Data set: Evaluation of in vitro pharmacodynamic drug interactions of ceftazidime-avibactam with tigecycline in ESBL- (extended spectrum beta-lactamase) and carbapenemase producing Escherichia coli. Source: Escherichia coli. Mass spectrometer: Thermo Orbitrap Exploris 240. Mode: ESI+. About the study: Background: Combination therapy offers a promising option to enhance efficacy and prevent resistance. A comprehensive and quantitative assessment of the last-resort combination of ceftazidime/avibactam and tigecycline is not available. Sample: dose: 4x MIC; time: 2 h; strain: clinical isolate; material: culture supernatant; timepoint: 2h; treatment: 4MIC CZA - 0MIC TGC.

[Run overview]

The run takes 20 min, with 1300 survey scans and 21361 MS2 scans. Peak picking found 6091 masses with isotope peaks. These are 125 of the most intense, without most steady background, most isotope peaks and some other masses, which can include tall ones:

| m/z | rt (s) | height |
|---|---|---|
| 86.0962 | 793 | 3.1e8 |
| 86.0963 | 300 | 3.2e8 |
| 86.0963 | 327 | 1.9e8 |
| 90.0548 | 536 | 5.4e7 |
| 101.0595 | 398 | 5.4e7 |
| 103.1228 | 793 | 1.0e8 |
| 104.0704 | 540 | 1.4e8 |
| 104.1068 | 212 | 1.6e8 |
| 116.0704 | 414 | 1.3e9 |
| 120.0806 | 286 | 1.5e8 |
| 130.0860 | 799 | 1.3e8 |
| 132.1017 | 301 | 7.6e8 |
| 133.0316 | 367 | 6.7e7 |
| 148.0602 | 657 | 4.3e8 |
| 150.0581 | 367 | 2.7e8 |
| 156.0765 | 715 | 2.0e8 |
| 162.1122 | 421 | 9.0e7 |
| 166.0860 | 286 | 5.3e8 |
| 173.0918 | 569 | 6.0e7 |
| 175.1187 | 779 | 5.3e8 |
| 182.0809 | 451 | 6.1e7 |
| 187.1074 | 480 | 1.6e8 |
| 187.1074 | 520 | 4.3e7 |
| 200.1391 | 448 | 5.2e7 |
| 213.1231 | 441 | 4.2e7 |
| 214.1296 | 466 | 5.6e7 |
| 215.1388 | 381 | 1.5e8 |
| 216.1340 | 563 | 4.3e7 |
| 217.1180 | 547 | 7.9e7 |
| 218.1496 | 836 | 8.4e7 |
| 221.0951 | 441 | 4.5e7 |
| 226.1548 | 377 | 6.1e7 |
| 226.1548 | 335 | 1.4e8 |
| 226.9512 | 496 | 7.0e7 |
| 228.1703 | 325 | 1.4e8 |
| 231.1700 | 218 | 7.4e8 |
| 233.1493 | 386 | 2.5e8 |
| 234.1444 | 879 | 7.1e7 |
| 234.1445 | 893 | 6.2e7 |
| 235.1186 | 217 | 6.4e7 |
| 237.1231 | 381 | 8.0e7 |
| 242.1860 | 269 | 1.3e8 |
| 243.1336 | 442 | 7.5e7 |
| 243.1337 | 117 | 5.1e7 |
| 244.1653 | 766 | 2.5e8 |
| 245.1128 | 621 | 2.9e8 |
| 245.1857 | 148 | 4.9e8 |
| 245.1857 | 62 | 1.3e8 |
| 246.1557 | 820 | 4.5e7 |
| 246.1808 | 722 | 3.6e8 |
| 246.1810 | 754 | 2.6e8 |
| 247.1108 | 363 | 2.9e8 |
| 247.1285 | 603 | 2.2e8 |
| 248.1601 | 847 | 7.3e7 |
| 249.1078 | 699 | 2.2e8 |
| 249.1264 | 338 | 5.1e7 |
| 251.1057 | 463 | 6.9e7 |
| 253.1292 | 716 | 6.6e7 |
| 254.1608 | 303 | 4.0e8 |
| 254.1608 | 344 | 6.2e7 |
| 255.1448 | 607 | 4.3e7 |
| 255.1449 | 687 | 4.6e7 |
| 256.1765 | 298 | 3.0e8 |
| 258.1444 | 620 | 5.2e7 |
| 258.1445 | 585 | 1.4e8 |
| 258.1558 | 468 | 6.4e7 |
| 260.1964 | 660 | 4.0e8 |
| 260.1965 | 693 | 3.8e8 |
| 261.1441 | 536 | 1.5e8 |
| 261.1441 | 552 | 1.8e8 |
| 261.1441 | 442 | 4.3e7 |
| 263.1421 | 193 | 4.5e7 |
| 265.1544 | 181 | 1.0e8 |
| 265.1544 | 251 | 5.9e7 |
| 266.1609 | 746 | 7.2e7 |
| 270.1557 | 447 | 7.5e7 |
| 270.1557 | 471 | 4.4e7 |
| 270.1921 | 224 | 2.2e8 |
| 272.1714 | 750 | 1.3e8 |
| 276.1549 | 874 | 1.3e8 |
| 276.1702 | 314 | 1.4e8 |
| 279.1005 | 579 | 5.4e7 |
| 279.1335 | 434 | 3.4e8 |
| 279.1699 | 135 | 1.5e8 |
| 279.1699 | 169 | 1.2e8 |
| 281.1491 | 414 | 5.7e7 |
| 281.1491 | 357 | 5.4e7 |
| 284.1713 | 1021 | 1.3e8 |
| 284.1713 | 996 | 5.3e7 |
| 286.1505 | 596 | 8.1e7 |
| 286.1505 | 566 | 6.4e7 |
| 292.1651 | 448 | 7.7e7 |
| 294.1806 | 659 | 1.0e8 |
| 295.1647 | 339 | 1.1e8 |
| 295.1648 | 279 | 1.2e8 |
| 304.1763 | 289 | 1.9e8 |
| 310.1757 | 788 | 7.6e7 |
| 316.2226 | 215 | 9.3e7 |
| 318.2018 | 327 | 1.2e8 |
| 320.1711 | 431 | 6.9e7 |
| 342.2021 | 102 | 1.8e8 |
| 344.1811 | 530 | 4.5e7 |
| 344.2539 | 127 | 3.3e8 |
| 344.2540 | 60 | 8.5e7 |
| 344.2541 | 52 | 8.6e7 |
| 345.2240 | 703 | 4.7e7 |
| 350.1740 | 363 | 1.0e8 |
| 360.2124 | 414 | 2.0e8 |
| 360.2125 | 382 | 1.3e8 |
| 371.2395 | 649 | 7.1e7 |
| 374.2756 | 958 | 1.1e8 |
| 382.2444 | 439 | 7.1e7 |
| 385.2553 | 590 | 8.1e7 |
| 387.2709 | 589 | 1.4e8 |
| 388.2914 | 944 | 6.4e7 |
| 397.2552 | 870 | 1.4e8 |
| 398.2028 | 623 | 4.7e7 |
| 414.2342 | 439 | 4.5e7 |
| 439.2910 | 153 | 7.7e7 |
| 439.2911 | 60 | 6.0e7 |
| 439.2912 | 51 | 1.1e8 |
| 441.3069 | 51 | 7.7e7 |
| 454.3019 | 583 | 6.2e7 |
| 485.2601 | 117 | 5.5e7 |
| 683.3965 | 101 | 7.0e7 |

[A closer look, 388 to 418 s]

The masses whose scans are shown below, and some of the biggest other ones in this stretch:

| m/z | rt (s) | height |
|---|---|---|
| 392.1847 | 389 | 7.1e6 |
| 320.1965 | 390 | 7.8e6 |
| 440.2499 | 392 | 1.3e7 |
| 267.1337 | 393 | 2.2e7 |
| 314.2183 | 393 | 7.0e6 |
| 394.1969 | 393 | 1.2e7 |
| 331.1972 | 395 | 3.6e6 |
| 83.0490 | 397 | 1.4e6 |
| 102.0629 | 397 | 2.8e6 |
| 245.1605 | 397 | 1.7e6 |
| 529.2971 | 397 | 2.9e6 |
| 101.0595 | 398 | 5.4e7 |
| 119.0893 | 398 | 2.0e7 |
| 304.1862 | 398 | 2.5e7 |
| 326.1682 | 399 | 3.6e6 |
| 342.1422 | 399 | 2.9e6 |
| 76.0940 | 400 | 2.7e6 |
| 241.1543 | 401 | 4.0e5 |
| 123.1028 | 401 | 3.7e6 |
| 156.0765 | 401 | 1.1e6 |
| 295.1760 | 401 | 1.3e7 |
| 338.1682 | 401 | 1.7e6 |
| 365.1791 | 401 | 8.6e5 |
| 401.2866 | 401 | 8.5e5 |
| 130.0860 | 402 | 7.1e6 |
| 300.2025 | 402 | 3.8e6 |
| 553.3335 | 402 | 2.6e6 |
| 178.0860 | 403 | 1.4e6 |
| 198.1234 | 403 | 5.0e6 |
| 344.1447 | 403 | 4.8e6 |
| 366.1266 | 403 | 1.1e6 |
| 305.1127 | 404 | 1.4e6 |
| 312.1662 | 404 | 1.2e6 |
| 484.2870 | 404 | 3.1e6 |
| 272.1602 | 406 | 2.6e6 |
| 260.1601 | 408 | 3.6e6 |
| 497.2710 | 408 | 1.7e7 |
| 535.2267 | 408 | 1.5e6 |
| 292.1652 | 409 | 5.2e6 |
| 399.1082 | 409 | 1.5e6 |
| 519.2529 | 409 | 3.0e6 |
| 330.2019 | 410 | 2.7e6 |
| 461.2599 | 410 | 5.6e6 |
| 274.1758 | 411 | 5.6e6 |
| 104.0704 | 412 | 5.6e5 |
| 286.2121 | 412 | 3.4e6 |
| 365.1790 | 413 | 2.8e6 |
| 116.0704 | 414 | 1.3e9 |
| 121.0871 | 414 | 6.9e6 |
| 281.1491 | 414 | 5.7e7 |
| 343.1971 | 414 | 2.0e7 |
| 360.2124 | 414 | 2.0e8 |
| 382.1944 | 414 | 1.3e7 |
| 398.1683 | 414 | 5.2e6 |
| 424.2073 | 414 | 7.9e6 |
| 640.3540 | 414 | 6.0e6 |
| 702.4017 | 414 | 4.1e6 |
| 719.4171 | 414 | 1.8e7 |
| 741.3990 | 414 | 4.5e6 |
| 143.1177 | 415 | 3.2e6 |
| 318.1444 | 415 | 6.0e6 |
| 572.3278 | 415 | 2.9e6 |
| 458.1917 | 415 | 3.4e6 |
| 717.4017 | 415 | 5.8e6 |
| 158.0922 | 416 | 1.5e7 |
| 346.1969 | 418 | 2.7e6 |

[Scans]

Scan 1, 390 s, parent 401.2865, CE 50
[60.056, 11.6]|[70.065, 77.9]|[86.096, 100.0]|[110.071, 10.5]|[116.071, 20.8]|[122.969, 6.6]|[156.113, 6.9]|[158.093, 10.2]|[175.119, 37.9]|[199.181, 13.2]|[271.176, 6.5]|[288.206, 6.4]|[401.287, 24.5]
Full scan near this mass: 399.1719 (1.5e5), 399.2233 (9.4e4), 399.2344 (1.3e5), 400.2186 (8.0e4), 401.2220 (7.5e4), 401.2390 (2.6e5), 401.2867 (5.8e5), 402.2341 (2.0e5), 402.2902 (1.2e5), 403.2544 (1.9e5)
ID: [M+H]+ of C18H36N6O4: isoleucylleucylarginine, CCC(C)C(N)C(=O)NC(CC(C)C)C(=O)NC(CCCN=C(N)N)C(=O)O, or an isomer much like it. Likely class: Polypeptides.
Peak assignments: 401.287 precursor; 288.206 C17H26N3O+; 271.176 C12H23N4O3+; 199.181 C11H23N2O+; 175.119 C6H15N4O2+; 158.093 C6H12N3O2+; 156.113 C7H14N3O+; 116.071 C5H10NO2+; 110.071 C5H8N3+; 86.096 C5H12N+; 70.065 C4H8N+

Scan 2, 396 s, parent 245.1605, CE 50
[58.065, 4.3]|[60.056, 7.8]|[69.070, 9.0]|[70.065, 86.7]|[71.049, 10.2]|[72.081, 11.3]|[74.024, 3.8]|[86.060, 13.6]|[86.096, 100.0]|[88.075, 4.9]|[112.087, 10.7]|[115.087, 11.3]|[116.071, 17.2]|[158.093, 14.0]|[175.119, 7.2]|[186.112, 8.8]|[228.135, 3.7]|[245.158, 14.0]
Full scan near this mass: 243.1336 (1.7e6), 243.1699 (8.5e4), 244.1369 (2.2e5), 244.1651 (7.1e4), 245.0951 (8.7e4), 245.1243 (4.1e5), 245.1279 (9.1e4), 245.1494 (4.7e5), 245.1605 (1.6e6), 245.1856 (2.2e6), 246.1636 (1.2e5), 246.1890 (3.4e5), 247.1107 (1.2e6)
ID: Ion C10H21N4O3+, likely [M+H]+ of C10H20N4O3; structure open. Likely class: Carboxylic acids and derivatives.
Peak assignments: 245.158 precursor; 186.112 C9H16NO3+; 175.119 C6H15N4O2+; 116.071 C5H10NO2+; 115.087 C5H11N2O+; 112.087 C5H10N3+; 88.075 C4H10NO+; 86.096 C5H12N+; 86.060 C4H8NO+; 72.081 C4H10N+; 71.049 C4H7O+; 70.065 C4H8N+; 69.070 C5H9+; 58.065 C3H8N+

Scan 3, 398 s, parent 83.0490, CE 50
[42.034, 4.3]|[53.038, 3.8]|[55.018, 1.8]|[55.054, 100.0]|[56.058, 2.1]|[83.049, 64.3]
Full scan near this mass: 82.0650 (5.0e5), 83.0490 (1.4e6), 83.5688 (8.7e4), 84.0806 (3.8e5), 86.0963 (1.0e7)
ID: Composition C5H7O+; not identified further.
Peak assignments: 83.049 precursor; 55.054 C4H7+

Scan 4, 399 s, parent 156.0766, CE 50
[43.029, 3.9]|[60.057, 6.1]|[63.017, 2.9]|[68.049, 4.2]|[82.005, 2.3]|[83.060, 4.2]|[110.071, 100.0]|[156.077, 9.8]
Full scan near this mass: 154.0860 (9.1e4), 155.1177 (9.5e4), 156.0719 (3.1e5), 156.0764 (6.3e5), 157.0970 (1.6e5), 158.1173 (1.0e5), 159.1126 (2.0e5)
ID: Composition C6H10N3O2+; not identified further. Likely class: Carboxylic acids and derivatives.
Peak assignments: 156.077 precursor; 110.071 C5H8N3+; 83.060 C4H7N2+; 68.049 C4H6N+

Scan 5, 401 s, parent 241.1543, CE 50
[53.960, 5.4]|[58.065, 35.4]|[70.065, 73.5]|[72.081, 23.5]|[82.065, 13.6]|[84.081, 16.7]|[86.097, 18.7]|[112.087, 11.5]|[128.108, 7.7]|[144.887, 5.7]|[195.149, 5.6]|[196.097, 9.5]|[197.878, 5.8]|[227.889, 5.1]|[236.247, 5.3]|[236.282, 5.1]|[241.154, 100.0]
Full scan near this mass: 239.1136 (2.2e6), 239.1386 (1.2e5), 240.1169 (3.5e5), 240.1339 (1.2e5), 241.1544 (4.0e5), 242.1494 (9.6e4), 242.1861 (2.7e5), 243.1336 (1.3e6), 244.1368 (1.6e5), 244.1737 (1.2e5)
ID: Ion C12H21N2O3+, likely [M+H]+ of C12H20N2O3; structure open. Likely class: Carboxylic acids and derivatives.
Peak assignments: 241.154 precursor; 196.097 C10H14NO3+; 195.149 C11H19N2O+; 128.108 C7H14NO+; 86.097 C5H12N+; 84.081 C5H10N+; 82.065 C5H8N+; 72.081 C4H10N+; 70.065 C4H8N+; 58.065 C3H8N+
Candidates for C12H20N2O3 [M+H]+, with the chance of each: O=C(NC1(C(=O)O)CCCCC1)C1CCCN1: 0.05; CCC(C)C(NC(=O)C1CCC=CN1)C(=O)O (in silico): 0.04; CN1CCCC(C(=O)N2CCCC2C(=O)O)C1: 0.03; other: 0.88

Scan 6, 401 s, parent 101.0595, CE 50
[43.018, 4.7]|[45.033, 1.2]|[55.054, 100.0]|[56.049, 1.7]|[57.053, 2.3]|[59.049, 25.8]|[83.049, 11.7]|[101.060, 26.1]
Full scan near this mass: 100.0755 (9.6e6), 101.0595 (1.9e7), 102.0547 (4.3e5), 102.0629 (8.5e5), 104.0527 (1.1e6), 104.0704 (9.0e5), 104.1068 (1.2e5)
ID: Composition C5H9O2+; not identified further.
Peak assignments: 101.060 precursor; 83.049 C5H7O+; 59.049 C3H7O+; 55.054 C4H7+; 43.018 C2H3O+

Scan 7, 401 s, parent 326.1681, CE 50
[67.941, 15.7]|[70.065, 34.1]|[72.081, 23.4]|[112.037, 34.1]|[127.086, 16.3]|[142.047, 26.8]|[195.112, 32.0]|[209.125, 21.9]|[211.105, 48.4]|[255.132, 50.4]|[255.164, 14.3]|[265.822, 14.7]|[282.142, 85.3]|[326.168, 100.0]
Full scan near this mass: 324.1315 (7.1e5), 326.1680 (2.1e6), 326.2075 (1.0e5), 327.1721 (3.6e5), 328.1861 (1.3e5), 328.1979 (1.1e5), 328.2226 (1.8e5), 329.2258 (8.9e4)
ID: Ion C13H25N3NaO5+, likely [M+Na]+ of C13H25N3O5; structure open.
Peak assignments: 326.168 precursor; 282.142 C11H21N3NaO4+; 255.132 C10H20N2NaO4+; 211.105 C8H16N2NaO3+; 209.125 C9H18N2NaO2+; 195.112 C10H15N2O2+; 142.047 C4H9NNaO3+; 127.086 C6H11N2O+; 112.037 C3H7NNaO2+; 72.081 C4H10N+; 70.065 C4H8N+
Candidates for C13H25N3O5 [M+Na]+, with the chance of each: Thr-Ile-Ala, CCC(C)C(NC(=O)C(N)C(C)O)C(=O)NC(C)C(=O)O: 0.06; Thr-Leu-Ala, CC(C)CC(NC(=O)C(N)C(C)O)C(=O)NC(C)C(=O)O: 0.05; other: 0.89

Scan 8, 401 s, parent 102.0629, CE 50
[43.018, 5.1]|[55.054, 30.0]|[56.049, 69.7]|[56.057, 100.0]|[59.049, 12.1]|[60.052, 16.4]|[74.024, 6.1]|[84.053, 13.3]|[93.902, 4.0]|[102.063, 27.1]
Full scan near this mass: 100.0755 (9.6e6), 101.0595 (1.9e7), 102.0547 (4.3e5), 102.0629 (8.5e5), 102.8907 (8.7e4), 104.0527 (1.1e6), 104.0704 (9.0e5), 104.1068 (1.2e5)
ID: Composition C5H9O2+; not identified further. The selected precursor is its M+1 isotope peak.

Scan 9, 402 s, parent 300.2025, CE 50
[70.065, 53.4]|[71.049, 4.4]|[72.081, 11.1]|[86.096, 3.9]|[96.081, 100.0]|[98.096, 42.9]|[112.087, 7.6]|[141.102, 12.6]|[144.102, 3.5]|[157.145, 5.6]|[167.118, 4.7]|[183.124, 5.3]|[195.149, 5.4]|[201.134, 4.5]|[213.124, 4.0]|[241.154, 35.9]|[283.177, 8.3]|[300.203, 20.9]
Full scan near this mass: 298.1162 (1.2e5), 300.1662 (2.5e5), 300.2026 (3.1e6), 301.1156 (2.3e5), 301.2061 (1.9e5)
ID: Ion C13H26N5O3+, likely [M+H]+ of C13H25N5O3; structure open. Likely class: Carboxylic acids and derivatives.
Peak assignments: 300.203 precursor; 241.154 C12H21N2O3+; 213.124 C10H17N2O3+; 201.134 C8H17N4O2+; 195.149 C11H19N2O+; 183.124 C8H15N4O+; 167.118 C9H15N2O+; 157.145 C7H17N4+; 141.102 C7H13N2O+; 112.087 C5H10N3+; 98.096 C6H12N+; 96.081 C6H10N+; 72.081 C4H10N+; 71.049 C4H7O+; 70.065 C4H8N+

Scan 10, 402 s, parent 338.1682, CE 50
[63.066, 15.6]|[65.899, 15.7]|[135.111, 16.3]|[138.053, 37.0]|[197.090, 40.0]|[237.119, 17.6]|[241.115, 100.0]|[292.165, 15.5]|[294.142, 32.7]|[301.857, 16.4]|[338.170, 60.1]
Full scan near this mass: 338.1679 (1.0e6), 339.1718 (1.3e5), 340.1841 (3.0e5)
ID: Ion C14H25N3NaO5+, likely [M+Na]+ of C14H25N3O5; structure open.
Peak assignments: 338.170 precursor; 294.142 C12H21N3NaO4+; 241.115 C9H18N2NaO4+; 197.090 C7H14N2NaO3+; 138.053 C5H9NNaO2+
Candidates for C14H25N3O5 [M+Na]+, with the chance of each: Thr-Val-Pro, CC(C)C(NC(=O)C(N)C(C)O)C(=O)N1CCCC1C(=O)O: 0.49; other: 0.51

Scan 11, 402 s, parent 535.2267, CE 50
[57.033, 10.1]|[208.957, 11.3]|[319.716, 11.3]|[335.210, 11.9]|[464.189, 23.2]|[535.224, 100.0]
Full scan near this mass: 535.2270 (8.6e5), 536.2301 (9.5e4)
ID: [M+K]+ of C22H36N6O7; a weak lead is CC(NC(=O)C1CCCN1C(=O)CNC(=O)C(NC(=O)C1CCCN1C(=O)CN)C(C)C)C(=O)O or something close to it. Likely class: Polypeptides. This ion alone may not settle the call.
Peak assignments: 535.224 precursor; 464.189 C19H31KN5O6+; 335.210 C17H32KN2O2+; 57.033 C3H5O+

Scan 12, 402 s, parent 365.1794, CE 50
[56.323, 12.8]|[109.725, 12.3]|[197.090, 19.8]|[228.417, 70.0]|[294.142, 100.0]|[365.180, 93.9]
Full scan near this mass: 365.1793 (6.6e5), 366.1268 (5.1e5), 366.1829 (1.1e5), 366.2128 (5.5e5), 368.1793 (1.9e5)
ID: Ion C15H26N4NaO5+, likely [M+Na]+ of C15H26N4O5; structure open. Likely class: Polypeptides.
Peak assignments: 365.180 precursor; 294.142 C12H21N3NaO4+; 197.090 C7H14N2NaO3+
Candidates for C15H26N4O5 [M+Na]+, with the chance of each: CC(NC(=O)C1CCCN1C(=O)CNC(=O)C(N)C(C)C)C(=O)O (in silico): 0.22; other: 0.78

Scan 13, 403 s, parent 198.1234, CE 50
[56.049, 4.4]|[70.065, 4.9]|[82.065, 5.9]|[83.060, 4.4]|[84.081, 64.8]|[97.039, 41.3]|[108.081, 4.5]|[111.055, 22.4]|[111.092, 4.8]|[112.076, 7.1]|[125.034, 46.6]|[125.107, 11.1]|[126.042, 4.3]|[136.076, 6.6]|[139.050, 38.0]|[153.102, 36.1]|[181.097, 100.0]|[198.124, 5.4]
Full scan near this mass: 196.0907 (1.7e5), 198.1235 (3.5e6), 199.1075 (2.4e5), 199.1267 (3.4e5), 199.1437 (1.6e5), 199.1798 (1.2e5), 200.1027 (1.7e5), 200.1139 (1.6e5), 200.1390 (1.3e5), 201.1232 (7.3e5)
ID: Composition C9H16N3O2+; not identified further.
Peak assignments: 198.124 precursor; 181.097 C9H13N2O2+; 153.102 C8H13N2O+; 139.050 C6H7N2O2+; 136.076 C8H10NO+; 125.107 C7H13N2+; 125.034 C5H5N2O2+; 112.076 C6H10NO+; 111.092 C6H11N2+; 111.055 C5H7N2O+; 108.081 C7H10N+; 97.039 C4H5N2O+; 84.081 C5H10N+; 83.060 C4H7N2+; 82.065 C5H8N+; 70.065 C4H8N+; 56.049 C3H6N+

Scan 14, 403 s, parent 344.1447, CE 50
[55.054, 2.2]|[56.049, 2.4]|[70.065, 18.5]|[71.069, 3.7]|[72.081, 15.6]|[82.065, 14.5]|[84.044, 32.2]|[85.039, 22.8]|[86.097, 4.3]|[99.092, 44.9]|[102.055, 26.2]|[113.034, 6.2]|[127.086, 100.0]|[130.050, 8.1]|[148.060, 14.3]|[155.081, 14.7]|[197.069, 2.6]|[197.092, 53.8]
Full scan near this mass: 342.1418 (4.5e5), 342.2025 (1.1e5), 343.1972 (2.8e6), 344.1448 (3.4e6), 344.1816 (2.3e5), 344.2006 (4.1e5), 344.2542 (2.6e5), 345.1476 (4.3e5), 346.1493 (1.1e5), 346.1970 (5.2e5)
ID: Ion C14H22N3O7+, likely [M+H]+ of C14H21N3O7; structure open.
Peak assignments: 197.092 C9H13N2O3+; 155.081 C7H11N2O2+; 148.060 C5H10NO4+; 130.050 C5H8NO3+; 127.086 C6H11N2O+; 113.034 C4H5N2O2+; 102.055 C4H8NO2+; 99.092 C5H11N2+; 86.097 C5H12N+; 85.039 C3H5N2O+; 84.044 C4H6NO+; 82.065 C5H8N+; 72.081 C4H10N+; 70.065 C4H8N+

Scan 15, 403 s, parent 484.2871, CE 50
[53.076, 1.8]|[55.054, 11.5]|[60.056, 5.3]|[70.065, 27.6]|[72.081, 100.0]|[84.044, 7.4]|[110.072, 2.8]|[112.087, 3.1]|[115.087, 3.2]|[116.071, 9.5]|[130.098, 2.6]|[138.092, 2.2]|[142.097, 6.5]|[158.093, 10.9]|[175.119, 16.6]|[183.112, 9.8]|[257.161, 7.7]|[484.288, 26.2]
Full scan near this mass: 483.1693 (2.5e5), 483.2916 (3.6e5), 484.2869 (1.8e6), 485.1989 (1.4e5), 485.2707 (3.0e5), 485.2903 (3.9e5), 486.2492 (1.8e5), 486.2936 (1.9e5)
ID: Composition C21H38N7O6+; not identified further.
Peak assignments: 484.288 precursor; 257.161 C11H21N4O3+; 183.112 C9H15N2O2+; 175.119 C6H15N4O2+; 158.093 C6H12N3O2+; 142.097 C6H12N3O+; 116.071 C5H10NO2+; 84.044 C4H6NO+; 72.081 C4H10N+; 70.065 C4H8N+; 55.054 C4H7+

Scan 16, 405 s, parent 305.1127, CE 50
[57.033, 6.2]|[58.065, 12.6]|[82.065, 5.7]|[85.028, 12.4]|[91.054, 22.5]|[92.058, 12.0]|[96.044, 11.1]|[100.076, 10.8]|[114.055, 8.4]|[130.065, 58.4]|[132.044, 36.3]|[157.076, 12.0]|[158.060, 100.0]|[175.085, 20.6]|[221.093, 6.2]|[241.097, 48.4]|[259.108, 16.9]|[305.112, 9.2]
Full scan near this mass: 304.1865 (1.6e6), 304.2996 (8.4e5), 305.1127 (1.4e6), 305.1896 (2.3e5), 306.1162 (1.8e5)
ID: Ion C15H17N2O5+, likely [M+H]+ of C15H16N2O5; structure open.
Peak assignments: 305.112 precursor; 259.108 C14H15N2O3+; 241.097 C14H13N2O2+; 221.093 C11H13N2O3+; 158.060 C10H8NO+; 157.076 C10H9N2+; 132.044 C8H6NO+; 130.065 C9H8N+; 114.055 C5H8NO2+; 100.076 C5H10NO+; 96.044 C5H6NO+; 91.054 C7H7+; 85.028 C4H5O2+; 82.065 C5H8N+; 58.065 C3H8N+; 57.033 C3H5O+

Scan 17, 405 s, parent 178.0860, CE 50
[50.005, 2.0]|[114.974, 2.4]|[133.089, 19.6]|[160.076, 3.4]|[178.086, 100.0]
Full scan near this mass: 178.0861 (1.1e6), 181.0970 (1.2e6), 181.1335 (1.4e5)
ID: Ion C10H12NO2+, likely [M+H]+ of C10H11NO2; structure open.
Peak assignments: 178.086 precursor; 160.076 C10H10NO+
Candidates for C10H11NO2 [M+H]+, with the chance of each: 4-(5-methyl-3-pyridinyl)but-3-enoic acid, Cc1cncc(C=CCC(=O)O)c1: 0.17; 3-amino-5-cyclopropylbenzoic acid, Nc1cc(C(=O)O)cc(C2CC2)c1: 0.09; 4-(2-methyl-4-pyridinyl)but-3-enoic acid, Cc1cc(C=CCC(=O)O)ccn1: 0.06; CC(CO)c1ccccc1N=C=O (in silico): 0.03; other: 0.65

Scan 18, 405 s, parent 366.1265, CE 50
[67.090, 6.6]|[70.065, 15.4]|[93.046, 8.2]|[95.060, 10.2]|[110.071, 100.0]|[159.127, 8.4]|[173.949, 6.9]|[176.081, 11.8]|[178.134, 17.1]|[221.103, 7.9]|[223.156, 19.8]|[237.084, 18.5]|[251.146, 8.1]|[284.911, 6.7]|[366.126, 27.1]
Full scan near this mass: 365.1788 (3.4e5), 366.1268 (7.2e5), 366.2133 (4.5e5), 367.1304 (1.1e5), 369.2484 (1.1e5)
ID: Appears at about the same time as scan 14, and the two masses fit one molecule, C14H21N3O7, as [M+H]+ there and [M+Na]+ here. The ion is then C14H21N3NaO7+.
Peak assignments: 366.126 precursor; 237.084 C9H14N2NaO4+; 223.156 C13H21NO2+•; 178.134 C10H16N3+; 176.081 C9H10N3O+; 110.071 C5H8N3+; 95.060 C5H7N2+; 93.046 C5H5N2+; 70.065 C4H8N+

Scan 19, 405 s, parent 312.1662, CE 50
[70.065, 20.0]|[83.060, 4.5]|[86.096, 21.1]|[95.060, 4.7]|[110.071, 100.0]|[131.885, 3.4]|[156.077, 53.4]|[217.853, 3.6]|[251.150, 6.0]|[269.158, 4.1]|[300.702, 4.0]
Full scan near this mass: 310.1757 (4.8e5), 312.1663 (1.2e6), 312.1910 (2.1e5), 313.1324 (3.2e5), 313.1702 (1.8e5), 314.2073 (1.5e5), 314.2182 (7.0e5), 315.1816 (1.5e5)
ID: Ion C13H22N5O4+, likely [M+H]+ of C13H21N5O4; structure open. Likely class: Carboxylic acids and derivatives.
Peak assignments: 251.150 C12H19N4O2+; 156.077 C6H10N3O2+; 110.071 C5H8N3+; 95.060 C5H7N2+; 86.096 C5H12N+; 83.060 C4H7N2+; 70.065 C4H8N+
Candidates for C13H21N5O4 [M+H]+, with the chance of each: CC(C)CC(NC(N)=O)C(=O)NC(Cc1cnc[nH]1)C(=O)O (in silico): 0.09; CCC(C)C(NC(N)=O)C(=O)NC(Cc1cnc[nH]1)C(=O)O (in silico): 0.05; other: 0.86

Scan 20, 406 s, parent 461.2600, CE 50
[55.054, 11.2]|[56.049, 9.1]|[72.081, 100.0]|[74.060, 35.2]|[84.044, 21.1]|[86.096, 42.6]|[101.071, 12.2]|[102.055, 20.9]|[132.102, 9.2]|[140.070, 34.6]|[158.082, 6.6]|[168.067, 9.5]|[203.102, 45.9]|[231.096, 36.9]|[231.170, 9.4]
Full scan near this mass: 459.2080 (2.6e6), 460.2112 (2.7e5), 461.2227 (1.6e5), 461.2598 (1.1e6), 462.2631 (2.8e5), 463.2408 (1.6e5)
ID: Composition C20H37N4O8+; not identified further.
Peak assignments: 231.170 C11H23N2O3+; 231.096 C9H15N2O5+; 203.102 C8H15N2O4+; 158.082 C7H12NO3+; 140.070 C7H10NO2+; 132.102 C6H14NO2+; 102.055 C4H8NO2+; 101.071 C4H9N2O+; 86.096 C5H12N+; 84.044 C4H6NO+; 74.060 C3H8NO+; 72.081 C4H10N+; 56.049 C3H6N+; 55.054 C4H7+

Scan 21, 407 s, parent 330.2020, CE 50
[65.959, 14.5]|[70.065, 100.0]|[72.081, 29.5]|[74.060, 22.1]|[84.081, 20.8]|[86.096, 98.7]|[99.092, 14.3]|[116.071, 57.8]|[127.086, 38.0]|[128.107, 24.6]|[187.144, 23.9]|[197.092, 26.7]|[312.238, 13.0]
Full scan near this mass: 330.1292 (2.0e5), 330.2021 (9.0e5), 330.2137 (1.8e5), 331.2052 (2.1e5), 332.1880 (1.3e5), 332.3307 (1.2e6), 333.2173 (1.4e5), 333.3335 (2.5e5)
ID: [M+H]+ of C15H27N3O5; a weak lead is Ile-Thr-Pro, CCC(C)C(N)C(=O)NC(C(=O)N1CCCC1C(=O)O)C(C)O or something close to it.
Peak assignments: 197.092 C9H13N2O3+; 187.144 C9H19N2O2+; 128.107 C7H14NO+; 127.086 C6H11N2O+; 116.071 C5H10NO2+; 99.092 C5H11N2+; 86.096 C5H12N+; 84.081 C5H10N+; 74.060 C3H8NO+; 72.081 C4H10N+; 70.065 C4H8N+
Candidates for C15H27N3O5 [M+H]+, with the chance of each: Ile-Thr-Pro, CCC(C)C(N)C(=O)NC(C(=O)N1CCCC1C(=O)O)C(C)O: 0.15; Leu-Thr-Pro, CC(C)CC(N)C(=O)NC(C(=O)N1CCCC1C(=O)O)C(C)O: 0.05; other: 0.80

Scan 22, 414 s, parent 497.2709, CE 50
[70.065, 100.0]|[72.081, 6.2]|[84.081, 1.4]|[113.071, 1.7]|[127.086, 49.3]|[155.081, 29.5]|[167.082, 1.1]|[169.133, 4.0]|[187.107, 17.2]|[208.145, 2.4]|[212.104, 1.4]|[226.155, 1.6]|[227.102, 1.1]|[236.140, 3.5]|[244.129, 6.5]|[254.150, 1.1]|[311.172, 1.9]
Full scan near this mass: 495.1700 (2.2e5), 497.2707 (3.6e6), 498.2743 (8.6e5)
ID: Appears at about the same time as scan 11, and the two masses fit one molecule, C22H36N6O7, as [M+K]+ there and [M+H]+ here. [M+H]+ of C22H36N6O7; a weak lead is CC(NC(=O)C1CCCN1C(=O)CNC(=O)C(NC(=O)C1CCCN1C(=O)CN)C(C)C)C(=O)O or something close to it. Likely class: Polypeptides.
Peak assignments: 244.129 C10H18N3O4+; 187.107 C8H15N2O3+; 169.133 C9H17N2O+; 155.081 C7H11N2O2+; 127.086 C6H11N2O+; 72.081 C4H10N+; 70.065 C4H8N+

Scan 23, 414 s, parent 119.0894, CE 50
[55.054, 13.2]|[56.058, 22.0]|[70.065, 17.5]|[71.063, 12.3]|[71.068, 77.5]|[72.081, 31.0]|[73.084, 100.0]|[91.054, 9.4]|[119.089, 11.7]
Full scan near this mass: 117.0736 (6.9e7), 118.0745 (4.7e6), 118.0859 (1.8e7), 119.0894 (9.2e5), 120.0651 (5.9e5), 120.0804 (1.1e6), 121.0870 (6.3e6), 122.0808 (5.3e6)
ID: Composition C5H12NO2+; not identified further. The selected precursor is its M+1 isotope peak.

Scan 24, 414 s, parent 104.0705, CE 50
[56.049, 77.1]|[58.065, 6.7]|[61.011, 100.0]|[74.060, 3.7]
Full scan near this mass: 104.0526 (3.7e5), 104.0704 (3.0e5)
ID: Ion C4H10NO2+, likely [M+H]+ of C4H9NO2; structure open. Much of the strong signal is not assigned to this ion. The spectrum may be mixed.

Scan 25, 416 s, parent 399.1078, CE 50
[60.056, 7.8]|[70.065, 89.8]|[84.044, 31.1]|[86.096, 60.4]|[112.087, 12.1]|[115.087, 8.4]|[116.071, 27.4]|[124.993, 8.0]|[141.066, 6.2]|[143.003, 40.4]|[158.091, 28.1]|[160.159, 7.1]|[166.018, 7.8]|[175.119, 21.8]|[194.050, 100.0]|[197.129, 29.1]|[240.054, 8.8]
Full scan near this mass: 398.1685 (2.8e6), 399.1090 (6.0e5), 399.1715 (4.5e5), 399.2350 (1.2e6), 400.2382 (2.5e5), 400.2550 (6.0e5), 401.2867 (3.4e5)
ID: Formula candidates: C14H19N6O6S+, score 0.57. If right, neutral C14H18N6O6S, [M+H]+. Assuming C14H19N6O6S+: fragment formulas: 197.129 C10H17N2O2+, 194.050 C7H8N5S+, 175.119 C6H15N4O2+, 166.018 C5H4N5S+, 158.091 C6H12N3O2+, 141.066 C6H9N2O2+, 116.071 C5H10NO2+, 115.087 C5H11N2O+, 112.087 C5H10N3+, 86.096 C5H12N+, 84.044 C4H6NO+, 70.065 C4H8N+. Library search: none. The spectrum may be mixed.

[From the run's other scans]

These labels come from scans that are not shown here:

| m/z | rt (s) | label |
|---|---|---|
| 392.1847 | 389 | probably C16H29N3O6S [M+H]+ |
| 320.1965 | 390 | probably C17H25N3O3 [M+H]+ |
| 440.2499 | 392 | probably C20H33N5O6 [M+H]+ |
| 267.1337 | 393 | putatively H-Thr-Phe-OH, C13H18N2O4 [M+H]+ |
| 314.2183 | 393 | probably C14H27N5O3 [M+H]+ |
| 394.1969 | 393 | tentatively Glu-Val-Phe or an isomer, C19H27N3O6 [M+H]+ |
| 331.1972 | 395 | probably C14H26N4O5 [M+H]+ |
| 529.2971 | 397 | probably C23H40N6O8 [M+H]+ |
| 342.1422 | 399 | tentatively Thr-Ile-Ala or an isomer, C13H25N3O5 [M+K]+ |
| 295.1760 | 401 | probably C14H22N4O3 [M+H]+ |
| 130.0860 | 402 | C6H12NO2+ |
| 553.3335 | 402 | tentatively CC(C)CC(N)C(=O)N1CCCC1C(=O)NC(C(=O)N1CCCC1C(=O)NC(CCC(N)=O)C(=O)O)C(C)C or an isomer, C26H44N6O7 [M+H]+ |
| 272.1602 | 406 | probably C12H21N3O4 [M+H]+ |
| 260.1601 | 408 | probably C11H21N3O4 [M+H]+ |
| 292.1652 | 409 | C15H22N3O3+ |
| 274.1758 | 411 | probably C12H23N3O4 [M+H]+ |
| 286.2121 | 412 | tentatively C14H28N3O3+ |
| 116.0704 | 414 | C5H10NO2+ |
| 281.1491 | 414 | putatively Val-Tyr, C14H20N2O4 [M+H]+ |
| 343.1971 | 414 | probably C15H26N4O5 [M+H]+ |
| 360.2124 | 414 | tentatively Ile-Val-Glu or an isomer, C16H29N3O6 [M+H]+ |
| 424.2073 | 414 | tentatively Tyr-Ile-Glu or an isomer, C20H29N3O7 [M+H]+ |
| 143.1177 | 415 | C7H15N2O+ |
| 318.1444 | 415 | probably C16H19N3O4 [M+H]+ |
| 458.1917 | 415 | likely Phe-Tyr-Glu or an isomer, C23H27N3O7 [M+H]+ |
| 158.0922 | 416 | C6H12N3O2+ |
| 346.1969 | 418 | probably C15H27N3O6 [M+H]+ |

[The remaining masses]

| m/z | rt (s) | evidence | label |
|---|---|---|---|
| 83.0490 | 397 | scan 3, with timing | C5H7O+, probably an in-source fragment of the molecule that gives 101.0595 (C5H9O2+) |
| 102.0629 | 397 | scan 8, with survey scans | probably an isotope peak of 101.0595 |
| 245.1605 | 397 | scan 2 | probably C10H20N4O3 [M+H]+ |
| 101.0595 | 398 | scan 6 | C5H9O2+ |
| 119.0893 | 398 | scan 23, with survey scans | probably an isotope peak of 118.0860 |
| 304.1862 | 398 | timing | probably [M+H]+ of the molecule that gives 342.1422 (tentatively Thr-Ile-Ala or an isomer) |
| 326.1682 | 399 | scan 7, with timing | probably [M+Na]+ of the molecule that gives 342.1422 (tentatively Thr-Ile-Ala or an isomer) |
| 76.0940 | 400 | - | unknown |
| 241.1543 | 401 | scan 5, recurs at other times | probably C12H20N2O3 [M+H]+ (perhaps background, or a peak's tail) |
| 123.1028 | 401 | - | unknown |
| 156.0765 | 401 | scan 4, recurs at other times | C6H10N3O2+ (perhaps background, or a peak's tail) |
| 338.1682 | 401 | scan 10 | probably C14H25N3O5 [M+Na]+ |
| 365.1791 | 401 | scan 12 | probably C15H26N4O5 [M+Na]+ |
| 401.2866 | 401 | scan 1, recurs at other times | isoleucylleucylarginine or an isomer, C18H36N6O4 [M+H]+ (perhaps background, or a peak's tail) |
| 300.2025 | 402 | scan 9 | probably C13H25N5O3 [M+H]+ |
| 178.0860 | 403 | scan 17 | probably C10H11NO2 [M+H]+ |
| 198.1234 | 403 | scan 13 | C9H16N3O2+ |
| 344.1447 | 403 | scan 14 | probably C14H21N3O7 [M+H]+ |
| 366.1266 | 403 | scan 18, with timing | probably [M+Na]+ of the molecule that gives 344.1447 (C14H21N3O7) |
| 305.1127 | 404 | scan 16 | probably C15H16N2O5 [M+H]+ |
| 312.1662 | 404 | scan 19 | probably C13H21N5O4 [M+H]+ |
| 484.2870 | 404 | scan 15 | C21H38N7O6+ |
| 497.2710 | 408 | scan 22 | tentatively CC(NC(=O)C1CCCN1C(=O)CNC(=O)C(NC(=O)C1CCCN1C(=O)CN)C(C)C)C(=O)O or an isomer, C22H36N6O7 [M+H]+ |
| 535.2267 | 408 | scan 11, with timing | probably [M+K]+ of the molecule that gives 497.2710 (C22H36N6O7) |
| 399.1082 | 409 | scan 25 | unknown |
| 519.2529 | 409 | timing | probably [M+Na]+ of the molecule that gives 497.2710 (C22H36N6O7) |
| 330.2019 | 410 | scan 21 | tentatively Ile-Thr-Pro or an isomer, C15H27N3O5 [M+H]+ |
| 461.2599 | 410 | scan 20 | C20H37N4O8+ |
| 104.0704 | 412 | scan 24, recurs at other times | probably C4H9NO2 [M+H]+ (the spectrum may be mixed) (perhaps background, or a peak's tail) |
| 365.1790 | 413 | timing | probably [M+Na]+ of the molecule that gives 343.1971 (C15H26N4O5) |
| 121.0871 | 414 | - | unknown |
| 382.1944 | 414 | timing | probably [M+Na]+ of the molecule that gives 360.2124 (tentatively Ile-Val-Glu or an isomer) |
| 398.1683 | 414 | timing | probably [M+K]+ of the molecule that gives 360.2124 (tentatively Ile-Val-Glu or an isomer) |
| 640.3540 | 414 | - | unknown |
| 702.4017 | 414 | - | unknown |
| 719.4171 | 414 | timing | probably [2M+H]+ of the molecule that gives 360.2124 (tentatively Ile-Val-Glu or an isomer) |
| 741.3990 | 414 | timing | probably [2M+Na]+ of the molecule that gives 360.2124 (tentatively Ile-Val-Glu or an isomer) |
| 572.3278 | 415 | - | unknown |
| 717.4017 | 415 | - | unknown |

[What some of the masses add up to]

- At 399 s, 3 masses probably come from one molecule, tentatively Thr-Ile-Ala or an isomer (C13H25N3O5): 342.1422 [M+K]+, 304.1862 [M+H]+ and 326.1682 [M+Na]+.
- At 403 s, 2 masses probably come from one molecule, C14H21N3O7: 344.1447 [M+H]+ and 366.1266 [M+Na]+.
- At 408 s, 3 masses probably come from one molecule, tentatively CC(NC(=O)C1CCCN1C(=O)CNC(=O)C(NC(=O)C1CCCN1C(=O)CN)C(C)C)C(=O)O or an isomer (C22H36N6O7): 497.2710 [M+H]+, 519.2529 [M+Na]+ and 535.2267 [M+K]+.
- At 414 s, 5 masses probably come from one molecule, tentatively Ile-Val-Glu or an isomer (C16H29N3O6): 360.2124 [M+H]+, 382.1944 [M+Na]+, 398.1683 [M+K]+, 719.4171 [2M+H]+ and 741.3990 [2M+Na]+.
- At 414 s, 2 masses probably come from one molecule, C15H26N4O5: 343.1971 [M+H]+ and 365.1790 [M+Na]+.